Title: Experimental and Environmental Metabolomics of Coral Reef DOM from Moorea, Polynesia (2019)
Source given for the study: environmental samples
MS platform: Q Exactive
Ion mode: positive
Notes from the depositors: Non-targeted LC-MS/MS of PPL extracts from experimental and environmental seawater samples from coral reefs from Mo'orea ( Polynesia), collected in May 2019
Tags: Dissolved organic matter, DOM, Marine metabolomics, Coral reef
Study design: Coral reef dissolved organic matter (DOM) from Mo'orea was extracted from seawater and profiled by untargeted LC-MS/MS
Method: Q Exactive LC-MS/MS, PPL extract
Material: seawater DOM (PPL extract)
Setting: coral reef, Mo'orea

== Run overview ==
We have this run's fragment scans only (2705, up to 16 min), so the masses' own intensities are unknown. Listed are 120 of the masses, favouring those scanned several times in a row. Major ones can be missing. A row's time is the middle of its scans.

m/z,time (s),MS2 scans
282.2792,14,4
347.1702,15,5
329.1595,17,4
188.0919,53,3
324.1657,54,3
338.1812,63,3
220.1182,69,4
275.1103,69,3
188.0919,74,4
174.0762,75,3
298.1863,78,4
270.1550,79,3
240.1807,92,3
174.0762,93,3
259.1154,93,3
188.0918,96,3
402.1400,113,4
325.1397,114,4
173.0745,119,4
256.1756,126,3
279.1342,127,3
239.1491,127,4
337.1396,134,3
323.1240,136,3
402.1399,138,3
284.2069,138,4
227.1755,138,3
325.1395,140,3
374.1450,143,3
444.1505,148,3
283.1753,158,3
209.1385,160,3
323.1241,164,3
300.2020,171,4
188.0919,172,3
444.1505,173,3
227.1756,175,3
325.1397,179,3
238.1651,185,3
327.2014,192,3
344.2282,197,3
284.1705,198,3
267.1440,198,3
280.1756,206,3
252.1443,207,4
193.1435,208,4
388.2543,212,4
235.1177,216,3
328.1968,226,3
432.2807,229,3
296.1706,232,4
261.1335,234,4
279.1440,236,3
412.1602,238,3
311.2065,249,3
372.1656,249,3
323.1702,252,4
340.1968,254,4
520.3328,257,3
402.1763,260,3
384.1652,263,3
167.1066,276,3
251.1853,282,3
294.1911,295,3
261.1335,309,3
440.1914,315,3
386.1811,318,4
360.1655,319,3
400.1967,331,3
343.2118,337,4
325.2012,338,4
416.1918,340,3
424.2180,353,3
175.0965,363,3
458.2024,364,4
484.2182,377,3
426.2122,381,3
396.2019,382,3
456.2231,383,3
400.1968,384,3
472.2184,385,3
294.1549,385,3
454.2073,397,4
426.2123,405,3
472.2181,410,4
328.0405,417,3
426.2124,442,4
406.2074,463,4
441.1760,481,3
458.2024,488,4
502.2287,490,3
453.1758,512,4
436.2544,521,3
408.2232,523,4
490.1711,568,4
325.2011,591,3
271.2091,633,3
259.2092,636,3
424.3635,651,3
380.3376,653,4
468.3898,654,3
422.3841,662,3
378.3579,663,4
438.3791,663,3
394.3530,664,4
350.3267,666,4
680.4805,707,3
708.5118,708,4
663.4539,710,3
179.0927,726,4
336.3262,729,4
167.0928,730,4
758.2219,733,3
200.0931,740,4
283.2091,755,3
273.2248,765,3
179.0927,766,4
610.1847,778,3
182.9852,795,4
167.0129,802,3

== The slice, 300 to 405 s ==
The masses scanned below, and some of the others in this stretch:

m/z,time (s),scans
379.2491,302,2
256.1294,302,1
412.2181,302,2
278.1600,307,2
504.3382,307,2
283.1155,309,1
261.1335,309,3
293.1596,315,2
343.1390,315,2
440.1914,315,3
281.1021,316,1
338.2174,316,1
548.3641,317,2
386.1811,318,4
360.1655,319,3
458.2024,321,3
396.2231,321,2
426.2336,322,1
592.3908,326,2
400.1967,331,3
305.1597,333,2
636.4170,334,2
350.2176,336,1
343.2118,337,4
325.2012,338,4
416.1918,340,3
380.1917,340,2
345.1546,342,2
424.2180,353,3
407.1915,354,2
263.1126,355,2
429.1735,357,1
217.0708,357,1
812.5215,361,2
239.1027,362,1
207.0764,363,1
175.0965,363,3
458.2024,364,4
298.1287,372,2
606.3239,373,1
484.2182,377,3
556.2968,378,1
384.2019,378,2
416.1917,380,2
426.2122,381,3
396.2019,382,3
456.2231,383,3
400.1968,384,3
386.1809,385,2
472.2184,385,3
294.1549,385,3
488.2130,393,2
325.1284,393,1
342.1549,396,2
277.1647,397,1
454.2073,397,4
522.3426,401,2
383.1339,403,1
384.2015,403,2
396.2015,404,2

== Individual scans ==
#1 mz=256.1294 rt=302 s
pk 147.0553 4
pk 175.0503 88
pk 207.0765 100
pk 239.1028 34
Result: Likely formula C11H14N2O4 ([M+NH4]+, ion C11H18N3O4+). (p = 0.98). Class: Benzene and substituted derivatives.
Peaks:
239.1028: C11H15N2O4+ loss of NH3
207.0765: C10H11N2O3+
175.0503: C9H7N2O2+
Chance of each structure for C11H14N2O4 [M+NH4]+:
Obtucarbamate A, COC(=O)Nc1ccc(C)c(NC(=O)OC)c1 (0.21)
Obtucarbamate B, COC(=O)Nc1cccc(NC(=O)OC)c1C (0.04)
something else (0.75)

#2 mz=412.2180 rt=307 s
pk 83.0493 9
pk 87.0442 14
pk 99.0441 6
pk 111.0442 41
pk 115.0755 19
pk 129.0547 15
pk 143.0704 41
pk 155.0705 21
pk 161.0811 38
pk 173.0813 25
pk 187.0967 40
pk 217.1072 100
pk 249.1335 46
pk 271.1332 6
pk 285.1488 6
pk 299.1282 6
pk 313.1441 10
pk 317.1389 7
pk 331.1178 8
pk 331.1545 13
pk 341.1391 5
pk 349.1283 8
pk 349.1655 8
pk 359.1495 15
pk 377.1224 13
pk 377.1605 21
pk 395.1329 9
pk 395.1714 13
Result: Likely formula C17H30O10 ([M+NH4]+, ion C17H34NO10+). (p = 0.99).
Peaks:
249.1335: C11H21O6+ loss of C6H13NO4
217.1072: C10H17O5+ loss of C7H17NO5
187.0967: C9H15O4+
173.0813: C8H13O4+
161.0811: C7H13O4+
155.0705: C8H11O3+
143.0704: C7H11O3+
129.0547: C6H9O3+
115.0755: C6H11O2+
111.0442: C6H7O2+
99.0441: C5H7O2+
87.0442: C4H7O2+
83.0493: C5H7O+

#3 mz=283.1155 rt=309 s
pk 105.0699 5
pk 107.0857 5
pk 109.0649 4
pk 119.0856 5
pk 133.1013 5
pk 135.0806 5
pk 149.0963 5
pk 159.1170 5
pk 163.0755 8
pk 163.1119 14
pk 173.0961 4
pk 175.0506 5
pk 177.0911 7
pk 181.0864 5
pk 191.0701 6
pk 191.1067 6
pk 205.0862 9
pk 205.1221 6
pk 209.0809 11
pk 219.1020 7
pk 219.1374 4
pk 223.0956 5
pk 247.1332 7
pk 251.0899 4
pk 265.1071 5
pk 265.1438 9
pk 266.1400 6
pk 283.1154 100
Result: Tentative composition C12H20NaO6+. (p = 0.57).
Peaks:
283.1154: C12H20NaO6+ (precursor)
251.0899: C11H16NaO5+ loss of CH4O
209.0809: C11H13O4+
205.0862: C12H13O3+
191.1067: C12H15O2+
191.0701: C11H11O3+
181.0864: C10H13O3+
177.0911: C11H13O2+
163.1119: C11H15O+
163.0755: C10H11O2+
149.0963: C10H13O+
135.0806: C9H11O+
133.1013: C10H13+
119.0856: C9H11+
109.0649: C7H9O+ loss of C5H11NaO5
107.0857: C8H11+ loss of C4H9NaO6
105.0699: C8H9+

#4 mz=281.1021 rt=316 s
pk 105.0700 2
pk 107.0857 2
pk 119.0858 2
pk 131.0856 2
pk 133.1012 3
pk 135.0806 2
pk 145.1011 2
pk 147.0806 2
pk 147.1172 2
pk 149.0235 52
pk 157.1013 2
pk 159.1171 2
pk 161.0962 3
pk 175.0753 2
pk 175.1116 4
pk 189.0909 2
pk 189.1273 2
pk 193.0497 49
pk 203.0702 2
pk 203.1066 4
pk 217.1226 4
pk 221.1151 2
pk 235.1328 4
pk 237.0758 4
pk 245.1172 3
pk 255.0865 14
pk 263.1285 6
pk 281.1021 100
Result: Tentative composition C14H17O6+. (p = 0.88).
Peaks:
281.1021: C14H17O6+ (precursor)
255.0865: C12H15O6+ loss of C2H2
237.0758: C12H13O5+ loss of C2H4O
203.1066: C13H15O2+ loss of CH2O4
193.0497: C10H9O4+ loss of C4H8O2
189.0909: C12H13O2+ loss of C2H4O4
175.1116: C12H15O+ loss of C2H2O5
175.0753: C11H11O2+ loss of C3H6O4
161.0962: C11H13O+ loss of C3H4O5
157.1013: C12H13+ loss of C2H4O6
149.0235: C8H5O3+ loss of C6H12O3
147.0806: C10H11O+ loss of C4H6O5
133.1012: C10H13+ loss of C4H4O6
119.0858: C9H11+ loss of C5H6O6

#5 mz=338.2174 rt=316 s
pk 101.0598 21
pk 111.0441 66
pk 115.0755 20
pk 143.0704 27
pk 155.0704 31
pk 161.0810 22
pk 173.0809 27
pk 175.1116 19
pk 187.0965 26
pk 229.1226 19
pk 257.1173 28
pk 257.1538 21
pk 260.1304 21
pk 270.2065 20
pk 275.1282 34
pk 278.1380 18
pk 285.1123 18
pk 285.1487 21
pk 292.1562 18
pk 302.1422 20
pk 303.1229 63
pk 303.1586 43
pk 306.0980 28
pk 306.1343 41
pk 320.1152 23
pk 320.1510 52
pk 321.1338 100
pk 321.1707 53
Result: Tentative composition C15H32NO7+. The call may need more than this one scan.

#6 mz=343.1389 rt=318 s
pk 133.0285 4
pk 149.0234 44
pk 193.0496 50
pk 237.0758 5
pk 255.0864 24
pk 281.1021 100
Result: Likely formula C16H22O8 ([M+H]+, ion C16H23O8+). (p = 1.00). Class: Benzene and substituted derivatives.
Peaks:
281.1021: C14H17O6+ loss of C2H6O2
255.0864: C12H15O6+ loss of C4H8O2
237.0758: C12H13O5+ loss of C4H10O3
193.0496: C10H9O4+ loss of C6H14O4
149.0234: C8H5O3+ loss of C8H18O5
133.0285: C8H5O2+
Chance of each structure for C16H22O8 [M+H]+:
bis[2-(2-hydroxyethoxy)ethyl] benzene-1,3-dicarboxylate, O=C(OCCOCCO)c1cccc(C(=O)OCCOCCO)c1 (0.11)
bis[2-(2-hydroxyethoxy)ethyl] benzene-1,4-dicarboxylate, O=C(OCCOCCO)c1ccc(C(=O)OCCOCCO)cc1 (0.10)
something else (0.79)

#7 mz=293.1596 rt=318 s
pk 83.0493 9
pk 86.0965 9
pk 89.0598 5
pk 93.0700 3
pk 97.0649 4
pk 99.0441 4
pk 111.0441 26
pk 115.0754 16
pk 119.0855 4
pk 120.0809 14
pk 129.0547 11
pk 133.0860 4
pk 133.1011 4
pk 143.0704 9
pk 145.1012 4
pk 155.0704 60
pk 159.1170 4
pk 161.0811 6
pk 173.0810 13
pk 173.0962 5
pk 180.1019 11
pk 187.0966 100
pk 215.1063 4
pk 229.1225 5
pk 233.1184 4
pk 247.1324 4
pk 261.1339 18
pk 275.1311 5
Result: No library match. Tentative formulas, best first: C13H25O7+ 0.43. Losses from the precursor: CH4O to 261.1339. Low-mass fragments fit 161.0811 C7H13O4+, 143.0704 C7H11O3+, 129.0547 C6H9O3+, 120.0809 C8H10N+, 115.0754 C6H11O2+, 89.0598 C4H9O2+, 86.0965 C5H12N+, 83.0493 C5H7O+.

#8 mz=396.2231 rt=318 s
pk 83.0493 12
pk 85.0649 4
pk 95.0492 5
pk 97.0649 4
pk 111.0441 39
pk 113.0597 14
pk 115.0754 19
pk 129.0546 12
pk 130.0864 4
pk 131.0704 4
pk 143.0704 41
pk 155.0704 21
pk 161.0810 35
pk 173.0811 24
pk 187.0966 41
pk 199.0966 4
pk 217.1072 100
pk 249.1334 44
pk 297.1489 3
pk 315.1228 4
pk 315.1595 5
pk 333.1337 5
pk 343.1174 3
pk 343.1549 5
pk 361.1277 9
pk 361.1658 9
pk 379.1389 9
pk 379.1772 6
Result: Likely formula C17H30O9 ([M+NH4]+, ion C17H34NO9+). (p = 0.99).
Peaks:
249.1334: C11H21O6+ loss of C6H13NO3
217.1072: C10H17O5+ loss of C7H17NO4
199.0966: C10H15O4+
187.0966: C9H15O4+
173.0811: C8H13O4+
161.0810: C7H13O4+
155.0704: C8H11O3+
143.0704: C7H11O3+
131.0704: C6H11O3+
129.0546: C6H9O3+
115.0754: C6H11O2+
113.0597: C6H9O2+
111.0441: C6H7O2+
97.0649: C6H9O+
95.0492: C6H7O+
83.0493: C5H7O+

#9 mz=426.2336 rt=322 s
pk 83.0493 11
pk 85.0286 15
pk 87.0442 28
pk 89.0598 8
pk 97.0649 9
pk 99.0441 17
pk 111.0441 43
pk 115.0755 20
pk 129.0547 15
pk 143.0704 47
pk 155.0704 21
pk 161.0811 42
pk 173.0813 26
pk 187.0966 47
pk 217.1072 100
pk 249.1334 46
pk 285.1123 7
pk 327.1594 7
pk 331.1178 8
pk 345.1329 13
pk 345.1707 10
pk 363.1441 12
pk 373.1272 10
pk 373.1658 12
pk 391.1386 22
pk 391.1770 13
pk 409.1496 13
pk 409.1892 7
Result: Tentative composition C18H36NO10+. (p = 0.54).
Peaks:
249.1334: C11H21O6+ loss of C7H15NO4
217.1072: C10H17O5+
187.0966: C9H15O4+
173.0813: C8H13O4+
161.0811: C7H13O4+
155.0704: C8H11O3+
143.0704: C7H11O3+
129.0547: C6H9O3+
115.0755: C6H11O2+
111.0441: C6H7O2+
99.0441: C5H7O2+
97.0649: C6H9O+
89.0598: C4H9O2+
87.0442: C4H7O2+
85.0286: C4H5O2+
83.0493: C5H7O+

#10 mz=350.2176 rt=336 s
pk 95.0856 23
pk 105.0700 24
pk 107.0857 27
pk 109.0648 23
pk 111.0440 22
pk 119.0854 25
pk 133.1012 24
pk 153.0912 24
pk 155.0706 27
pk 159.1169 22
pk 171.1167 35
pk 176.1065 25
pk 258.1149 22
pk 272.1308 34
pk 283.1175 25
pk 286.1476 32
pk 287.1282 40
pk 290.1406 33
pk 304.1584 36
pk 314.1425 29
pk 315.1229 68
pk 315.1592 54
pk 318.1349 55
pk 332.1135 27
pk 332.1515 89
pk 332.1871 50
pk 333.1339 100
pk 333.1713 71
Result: Tentative composition C16H32NO7+. A better scan would help confirm this.

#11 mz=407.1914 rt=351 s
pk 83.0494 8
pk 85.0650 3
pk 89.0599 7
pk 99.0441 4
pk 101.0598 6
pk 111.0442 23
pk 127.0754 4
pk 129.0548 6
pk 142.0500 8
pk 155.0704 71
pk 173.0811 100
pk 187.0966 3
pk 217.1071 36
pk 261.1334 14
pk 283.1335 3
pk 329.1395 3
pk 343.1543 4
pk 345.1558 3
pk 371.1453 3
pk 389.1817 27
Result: The ion is C18H31O10+. (p = 1.00). Class: Carboxylic acids and derivatives.
Peaks:
389.1817: C18H29O9+ loss of H2O
261.1334: C12H21O6+ loss of C6H10O4
217.1071: C10H17O5+ loss of C8H14O5
173.0811: C8H13O4+
155.0704: C8H11O3+
129.0548: C6H9O3+
111.0442: C6H7O2+
101.0598: C5H9O2+
89.0599: C4H9O2+
83.0494: C5H7O+

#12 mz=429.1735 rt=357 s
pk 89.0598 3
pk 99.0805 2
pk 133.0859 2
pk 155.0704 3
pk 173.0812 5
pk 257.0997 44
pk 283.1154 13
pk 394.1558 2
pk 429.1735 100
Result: Likely formula C18H30O10 ([M+Na]+, ion C18H30NaO10+). (p = 0.97). Class: Carboxylic acids and derivatives.
Peaks:
429.1735: C18H30NaO10+ (precursor)
283.1154: C12H20NaO6+ loss of C6H10O4
257.0997: C10H18NaO6+ loss of C8H12O4
173.0812: C8H13O4+
155.0704: C8H11O3+
133.0859: C6H13O3+
99.0805: C6H11O+
89.0598: C4H9O2+
Chance of each structure for C18H30O10 [M+Na]+:
O=C(O)CCCCC(=O)OCCOCCOCCOC(=O)CCCCC(=O)O (0.38)
something else (0.62)

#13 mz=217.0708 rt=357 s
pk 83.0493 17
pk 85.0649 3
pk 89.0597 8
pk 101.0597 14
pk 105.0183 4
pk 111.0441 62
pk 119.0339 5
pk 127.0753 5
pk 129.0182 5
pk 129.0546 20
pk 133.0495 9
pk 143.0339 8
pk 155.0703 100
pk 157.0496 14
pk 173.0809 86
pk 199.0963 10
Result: The ion is C9H13O6+. A better scan would help confirm this. (p = 0.96).
Peaks:
173.0809: C8H13O4+ loss of CO2
157.0496: C7H9O4+ loss of C2H4O2
155.0703: C8H11O3+ loss of CH2O3
143.0339: C6H7O4+ loss of C3H6O2
133.0495: C5H9O4+ loss of C4H4O2
129.0546: C6H9O3+ loss of C3H4O3
129.0182: C5H5O4+ loss of C4H8O2
127.0753: C7H11O2+ loss of C2H2O4
119.0339: C4H7O4+ loss of C5H6O2
111.0441: C6H7O2+ loss of C3H6O4
105.0183: C3H5O4+ loss of C6H8O2
101.0597: C5H9O2+ loss of C4H4O4
89.0597: C4H9O2+ loss of C5H4O4
83.0493: C5H7O+ loss of C4H6O5

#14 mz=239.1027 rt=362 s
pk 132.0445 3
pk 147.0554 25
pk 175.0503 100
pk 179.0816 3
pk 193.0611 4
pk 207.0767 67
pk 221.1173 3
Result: Likely formula C11H14N2O4 ([M+H]+, ion C11H15N2O4+). (p = 0.97). Class: Benzene and substituted derivatives.
Peaks:
207.0767: C10H11N2O3+ loss of CH4O
193.0611: C9H9N2O3+ loss of C2H6O
175.0503: C9H7N2O2+
147.0554: C8H7N2O+ loss of C3H8O3
Chance of each structure for C11H14N2O4 [M+H]+:
Obtucarbamate A, COC(=O)Nc1ccc(C)c(NC(=O)OC)c1 (0.18)
Obtucarbamate B, COC(=O)Nc1cccc(NC(=O)OC)c1C (0.07)
something else (0.75)

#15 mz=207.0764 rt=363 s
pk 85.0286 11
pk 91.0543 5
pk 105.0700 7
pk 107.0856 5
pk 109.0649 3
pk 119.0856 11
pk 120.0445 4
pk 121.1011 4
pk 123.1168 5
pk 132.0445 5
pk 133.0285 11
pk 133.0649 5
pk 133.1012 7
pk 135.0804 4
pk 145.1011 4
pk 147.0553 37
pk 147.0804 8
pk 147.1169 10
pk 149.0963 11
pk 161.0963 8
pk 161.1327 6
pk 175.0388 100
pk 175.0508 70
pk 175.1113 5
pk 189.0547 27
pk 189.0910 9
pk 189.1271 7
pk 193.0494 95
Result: Tentative composition C10H11N2O3+. Possibly formed in the source.

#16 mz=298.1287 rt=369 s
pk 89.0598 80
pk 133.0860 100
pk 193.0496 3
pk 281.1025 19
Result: Likely formula C14H16O6 ([M+NH4]+, ion C14H20NO6+). (p = 0.74).
Peaks:
281.1025: C14H17O6+ loss of NH3
133.0860: C6H13O3+ loss of C8H7NO3
89.0598: C4H9O2+
Chance of each structure for C14H16O6 [M+NH4]+:
O=C1OCCOCCOCCOC(=O)c2ccccc21 (in silico) (0.13)
O=C1OCCOCCOCCOC(=O)c2cccc1c2 (0.08)
O=C1OCCOCCOCCOC(=O)c2ccc1cc2 (0.04)
something else (0.75)

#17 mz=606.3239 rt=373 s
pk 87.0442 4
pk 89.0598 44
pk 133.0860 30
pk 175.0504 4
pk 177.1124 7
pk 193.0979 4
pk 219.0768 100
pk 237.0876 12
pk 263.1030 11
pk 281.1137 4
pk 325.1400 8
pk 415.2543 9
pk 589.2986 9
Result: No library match. No formula scored well. Low-mass fragments fit 133.0860 C6H13O3+, 89.0598 C4H9O2+. Often a marker: 133.0860 (polyethylene glycol unit), 89.0598 (polyethylene glycol unit); isomers are possible.

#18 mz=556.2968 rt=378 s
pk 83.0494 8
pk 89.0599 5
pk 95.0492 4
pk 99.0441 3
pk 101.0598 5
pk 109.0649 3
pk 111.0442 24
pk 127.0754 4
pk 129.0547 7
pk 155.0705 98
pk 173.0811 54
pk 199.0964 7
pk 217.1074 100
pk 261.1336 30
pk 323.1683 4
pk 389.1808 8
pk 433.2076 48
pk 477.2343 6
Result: Likely formula C24H42O13 ([M+NH4]+, ion C24H46NO13+). (p = 0.95). Class: Carboxylic acids and derivatives.
Peaks:
477.2343: C22H37O11+
261.1336: C12H21O6+
217.1074: C10H17O5+
199.0964: C10H15O4+
173.0811: C8H13O4+
155.0705: C8H11O3+
129.0547: C6H9O3+
111.0442: C6H7O2+
101.0598: C5H9O2+
89.0599: C4H9O2+
83.0494: C5H7O+
Chance of each structure for C24H42O13 [M+NH4]+:
O=C(CCCCC(=O)OCCOCCOC(=O)CCCCC(=O)OCCOCCO)OCCOCCO (in silico) (0.18)
something else (0.82)

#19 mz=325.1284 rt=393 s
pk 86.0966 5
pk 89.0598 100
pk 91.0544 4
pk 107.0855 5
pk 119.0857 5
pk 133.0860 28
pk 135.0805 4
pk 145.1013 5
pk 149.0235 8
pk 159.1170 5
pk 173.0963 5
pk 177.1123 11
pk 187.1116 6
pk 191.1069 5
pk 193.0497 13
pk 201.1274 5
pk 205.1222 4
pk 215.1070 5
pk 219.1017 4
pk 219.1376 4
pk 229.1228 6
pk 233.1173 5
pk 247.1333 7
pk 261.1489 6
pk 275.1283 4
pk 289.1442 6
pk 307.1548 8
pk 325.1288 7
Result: The ion is C16H21O7+. (p = 0.96). Class: Benzene and substituted derivatives.
Peaks:
325.1288: C16H21O7+ (precursor)
247.1333: C15H19O3+ loss of CH2O4
233.1173: C14H17O3+ loss of C2H4O4
229.1228: C15H17O2+ loss of CH4O5
219.1376: C14H19O2+ loss of C2H2O5
219.1017: C13H15O3+ loss of C3H6O4
215.1070: C14H15O2+ loss of C2H6O5
205.1222: C13H17O2+ loss of C3H4O5
201.1274: C14H17O+ loss of C2H4O6
193.0497: C10H9O4+ loss of C6H12O3
191.1069: C12H15O2+ loss of C4H6O5
187.1116: C13H15O+ loss of C3H6O6
177.1123: C8H17O4+ loss of C8H4O3
173.0963: C12H13O+ loss of C4H8O6
159.1170: C12H15+ loss of C4H6O7
149.0235: C8H5O3+ loss of C8H16O4
145.1013: C11H13+ loss of C5H8O7
135.0805: C9H11O+ loss of C7H10O6
133.0860: C6H13O3+ loss of C10H8O4
119.0857: C9H11+
107.0855: C8H11+
91.0544: C7H7+
89.0598: C4H9O2+

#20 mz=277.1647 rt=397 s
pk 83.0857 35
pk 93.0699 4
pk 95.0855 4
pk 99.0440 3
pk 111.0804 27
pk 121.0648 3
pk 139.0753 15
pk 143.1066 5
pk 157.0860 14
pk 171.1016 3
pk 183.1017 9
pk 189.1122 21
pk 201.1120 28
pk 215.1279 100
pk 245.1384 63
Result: [M+H]+ of C13H24O6; a weak lead is 9-[2-(2-hydroxyethoxy)ethoxy]-9-oxononanoic acid, O=C(O)CCCCCCCC(=O)OCCOCCO or something close to it. (p = 0.51).
Peaks:
245.1384: C12H21O5+ loss of CH4O
215.1279: C11H19O4+ loss of C2H6O2
201.1120: C10H17O4+ loss of C3H8O2
189.1122: C9H17O4+ loss of C4H8O2
183.1017: C10H15O3+
157.0860: C8H13O3+ loss of C5H12O3
143.1066: C8H15O2+ loss of C5H10O4
139.0753: C8H11O2+
111.0804: C7H11O+ loss of C6H14O5
83.0857: C6H11+ loss of C7H14O6
Chance of each structure for C13H24O6 [M+H]+:
9-[2-(2-hydroxyethoxy)ethoxy]-9-oxononanoic acid, O=C(O)CCCCCCCC(=O)OCCOCCO (0.22)
something else (0.78)

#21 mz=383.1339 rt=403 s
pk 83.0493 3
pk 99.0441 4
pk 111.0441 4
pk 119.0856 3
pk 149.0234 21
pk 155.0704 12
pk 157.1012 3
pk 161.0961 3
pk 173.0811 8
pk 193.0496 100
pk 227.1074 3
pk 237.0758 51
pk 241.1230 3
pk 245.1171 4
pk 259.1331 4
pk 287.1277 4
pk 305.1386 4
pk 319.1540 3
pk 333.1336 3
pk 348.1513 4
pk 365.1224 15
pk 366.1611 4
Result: Likely formula C18H22O9 ([M+H]+, ion C18H23O9+). (p = 0.85).
Peaks:
365.1224: C18H21O8+ loss of H2O
245.1171: C15H17O3+ loss of C3H6O6
237.0758: C12H13O5+ loss of C6H10O4
193.0496: C10H9O4+ loss of C8H14O5
173.0811: C8H13O4+
155.0704: C8H11O3+
149.0234: C8H5O3+
111.0441: C6H7O2+

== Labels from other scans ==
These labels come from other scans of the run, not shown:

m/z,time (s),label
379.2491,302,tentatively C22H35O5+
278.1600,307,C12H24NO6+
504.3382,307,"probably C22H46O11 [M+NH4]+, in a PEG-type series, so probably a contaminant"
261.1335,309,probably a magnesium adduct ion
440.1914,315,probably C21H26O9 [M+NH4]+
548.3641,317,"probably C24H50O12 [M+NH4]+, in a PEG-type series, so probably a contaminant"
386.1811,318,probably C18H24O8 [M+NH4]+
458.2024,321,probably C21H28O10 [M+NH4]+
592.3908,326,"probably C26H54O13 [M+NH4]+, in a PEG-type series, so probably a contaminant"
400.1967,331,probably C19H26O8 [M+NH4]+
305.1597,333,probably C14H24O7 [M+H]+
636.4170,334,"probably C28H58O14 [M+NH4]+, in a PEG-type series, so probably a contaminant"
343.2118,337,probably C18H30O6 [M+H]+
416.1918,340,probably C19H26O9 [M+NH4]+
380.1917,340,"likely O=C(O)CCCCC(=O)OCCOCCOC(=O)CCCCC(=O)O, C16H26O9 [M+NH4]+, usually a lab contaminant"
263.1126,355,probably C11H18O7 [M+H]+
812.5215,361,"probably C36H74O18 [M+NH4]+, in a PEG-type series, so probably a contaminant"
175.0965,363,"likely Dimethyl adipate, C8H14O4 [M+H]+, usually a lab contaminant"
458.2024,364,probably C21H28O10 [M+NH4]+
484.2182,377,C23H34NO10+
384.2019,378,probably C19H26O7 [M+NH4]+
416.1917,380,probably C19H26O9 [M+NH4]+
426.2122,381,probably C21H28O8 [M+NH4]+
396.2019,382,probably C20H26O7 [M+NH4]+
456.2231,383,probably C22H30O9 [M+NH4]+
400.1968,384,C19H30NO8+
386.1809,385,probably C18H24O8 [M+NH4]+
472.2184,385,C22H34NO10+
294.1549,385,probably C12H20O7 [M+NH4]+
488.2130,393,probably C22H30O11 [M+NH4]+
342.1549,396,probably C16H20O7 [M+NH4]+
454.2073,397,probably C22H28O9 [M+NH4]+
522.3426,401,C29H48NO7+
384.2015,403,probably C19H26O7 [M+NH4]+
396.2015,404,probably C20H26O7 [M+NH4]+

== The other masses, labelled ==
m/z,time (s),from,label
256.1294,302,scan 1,probably C11H14N2O4 [M+NH4]+
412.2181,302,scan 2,probably C17H30O10 [M+NH4]+
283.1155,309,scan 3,tentatively C12H20NaO6+
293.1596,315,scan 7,no label
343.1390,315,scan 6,probably C16H22O8 [M+H]+
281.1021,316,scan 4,tentatively C14H17O6+
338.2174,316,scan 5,tentatively C15H32NO7+
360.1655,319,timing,probably [M+NH4]+ of the molecule that gives 343.1390 (C16H22O8)
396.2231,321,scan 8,probably C17H30O9 [M+NH4]+
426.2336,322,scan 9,tentatively C18H36NO10+
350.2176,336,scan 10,tentatively C16H32NO7+
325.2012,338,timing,probably [M+H-H2O]+ of the molecule that gives 343.2118 (C18H30O6)
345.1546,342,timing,"probably [M+H-H2O]+ of the molecule that gives 380.1917 (likely O=C(O)CCCCC(=O)OCCOCCOC(=O)CCCCC(=O)O), usually a lab contaminant"
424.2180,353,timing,probably [M+NH4]+ of the molecule that gives 429.1735 (C18H30O10)
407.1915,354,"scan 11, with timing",probably [M+H]+ of the molecule that gives 429.1735 (C18H30O10)
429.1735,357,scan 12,probably C18H30O10 [M+Na]+
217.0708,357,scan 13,probably C9H13O6+
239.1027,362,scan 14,probably C11H14N2O4 [M+H]+
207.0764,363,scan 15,tentatively C10H11N2O3+
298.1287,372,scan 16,probably C14H16O6 [M+NH4]+
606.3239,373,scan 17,no label
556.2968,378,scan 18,probably C24H42O13 [M+NH4]+
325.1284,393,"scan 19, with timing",probably [M+H]+ of the molecule that gives 342.1549 (C16H20O7)
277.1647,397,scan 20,"tentatively 9-[2-(2-hydroxyethoxy)ethoxy]-9-oxononanoic acid or an isomer, C13H24O6 [M+H]+, usually a lab contaminant"
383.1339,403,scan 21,probably C18H22O9 [M+H]+

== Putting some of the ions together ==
- At 315 s, 2 masses probably come from one molecule, C16H22O8: 343.1390 [M+H]+ and 360.1655 [M+NH4]+.
- At 337 s, 2 masses probably come from one molecule, C18H30O6: 343.2118 [M+H]+ and 325.2012 [M+H-H2O]+.
- At 340 s, 2 masses probably come from one molecule, likely O=C(O)CCCCC(=O)OCCOCCOC(=O)CCCCC(=O)O (C16H26O9), usually a lab contaminant: 380.1917 [M+NH4]+ and 345.1546 [M+H-H2O]+.
- At 357 s, 3 masses probably come from one molecule, C18H30O10: 429.1735 [M+Na]+, 407.1915 [M+H]+ and 424.2180 [M+NH4]+.
- At 396 s, 2 masses probably come from one molecule, C16H20O7: 342.1549 [M+NH4]+ and 325.1284 [M+H]+.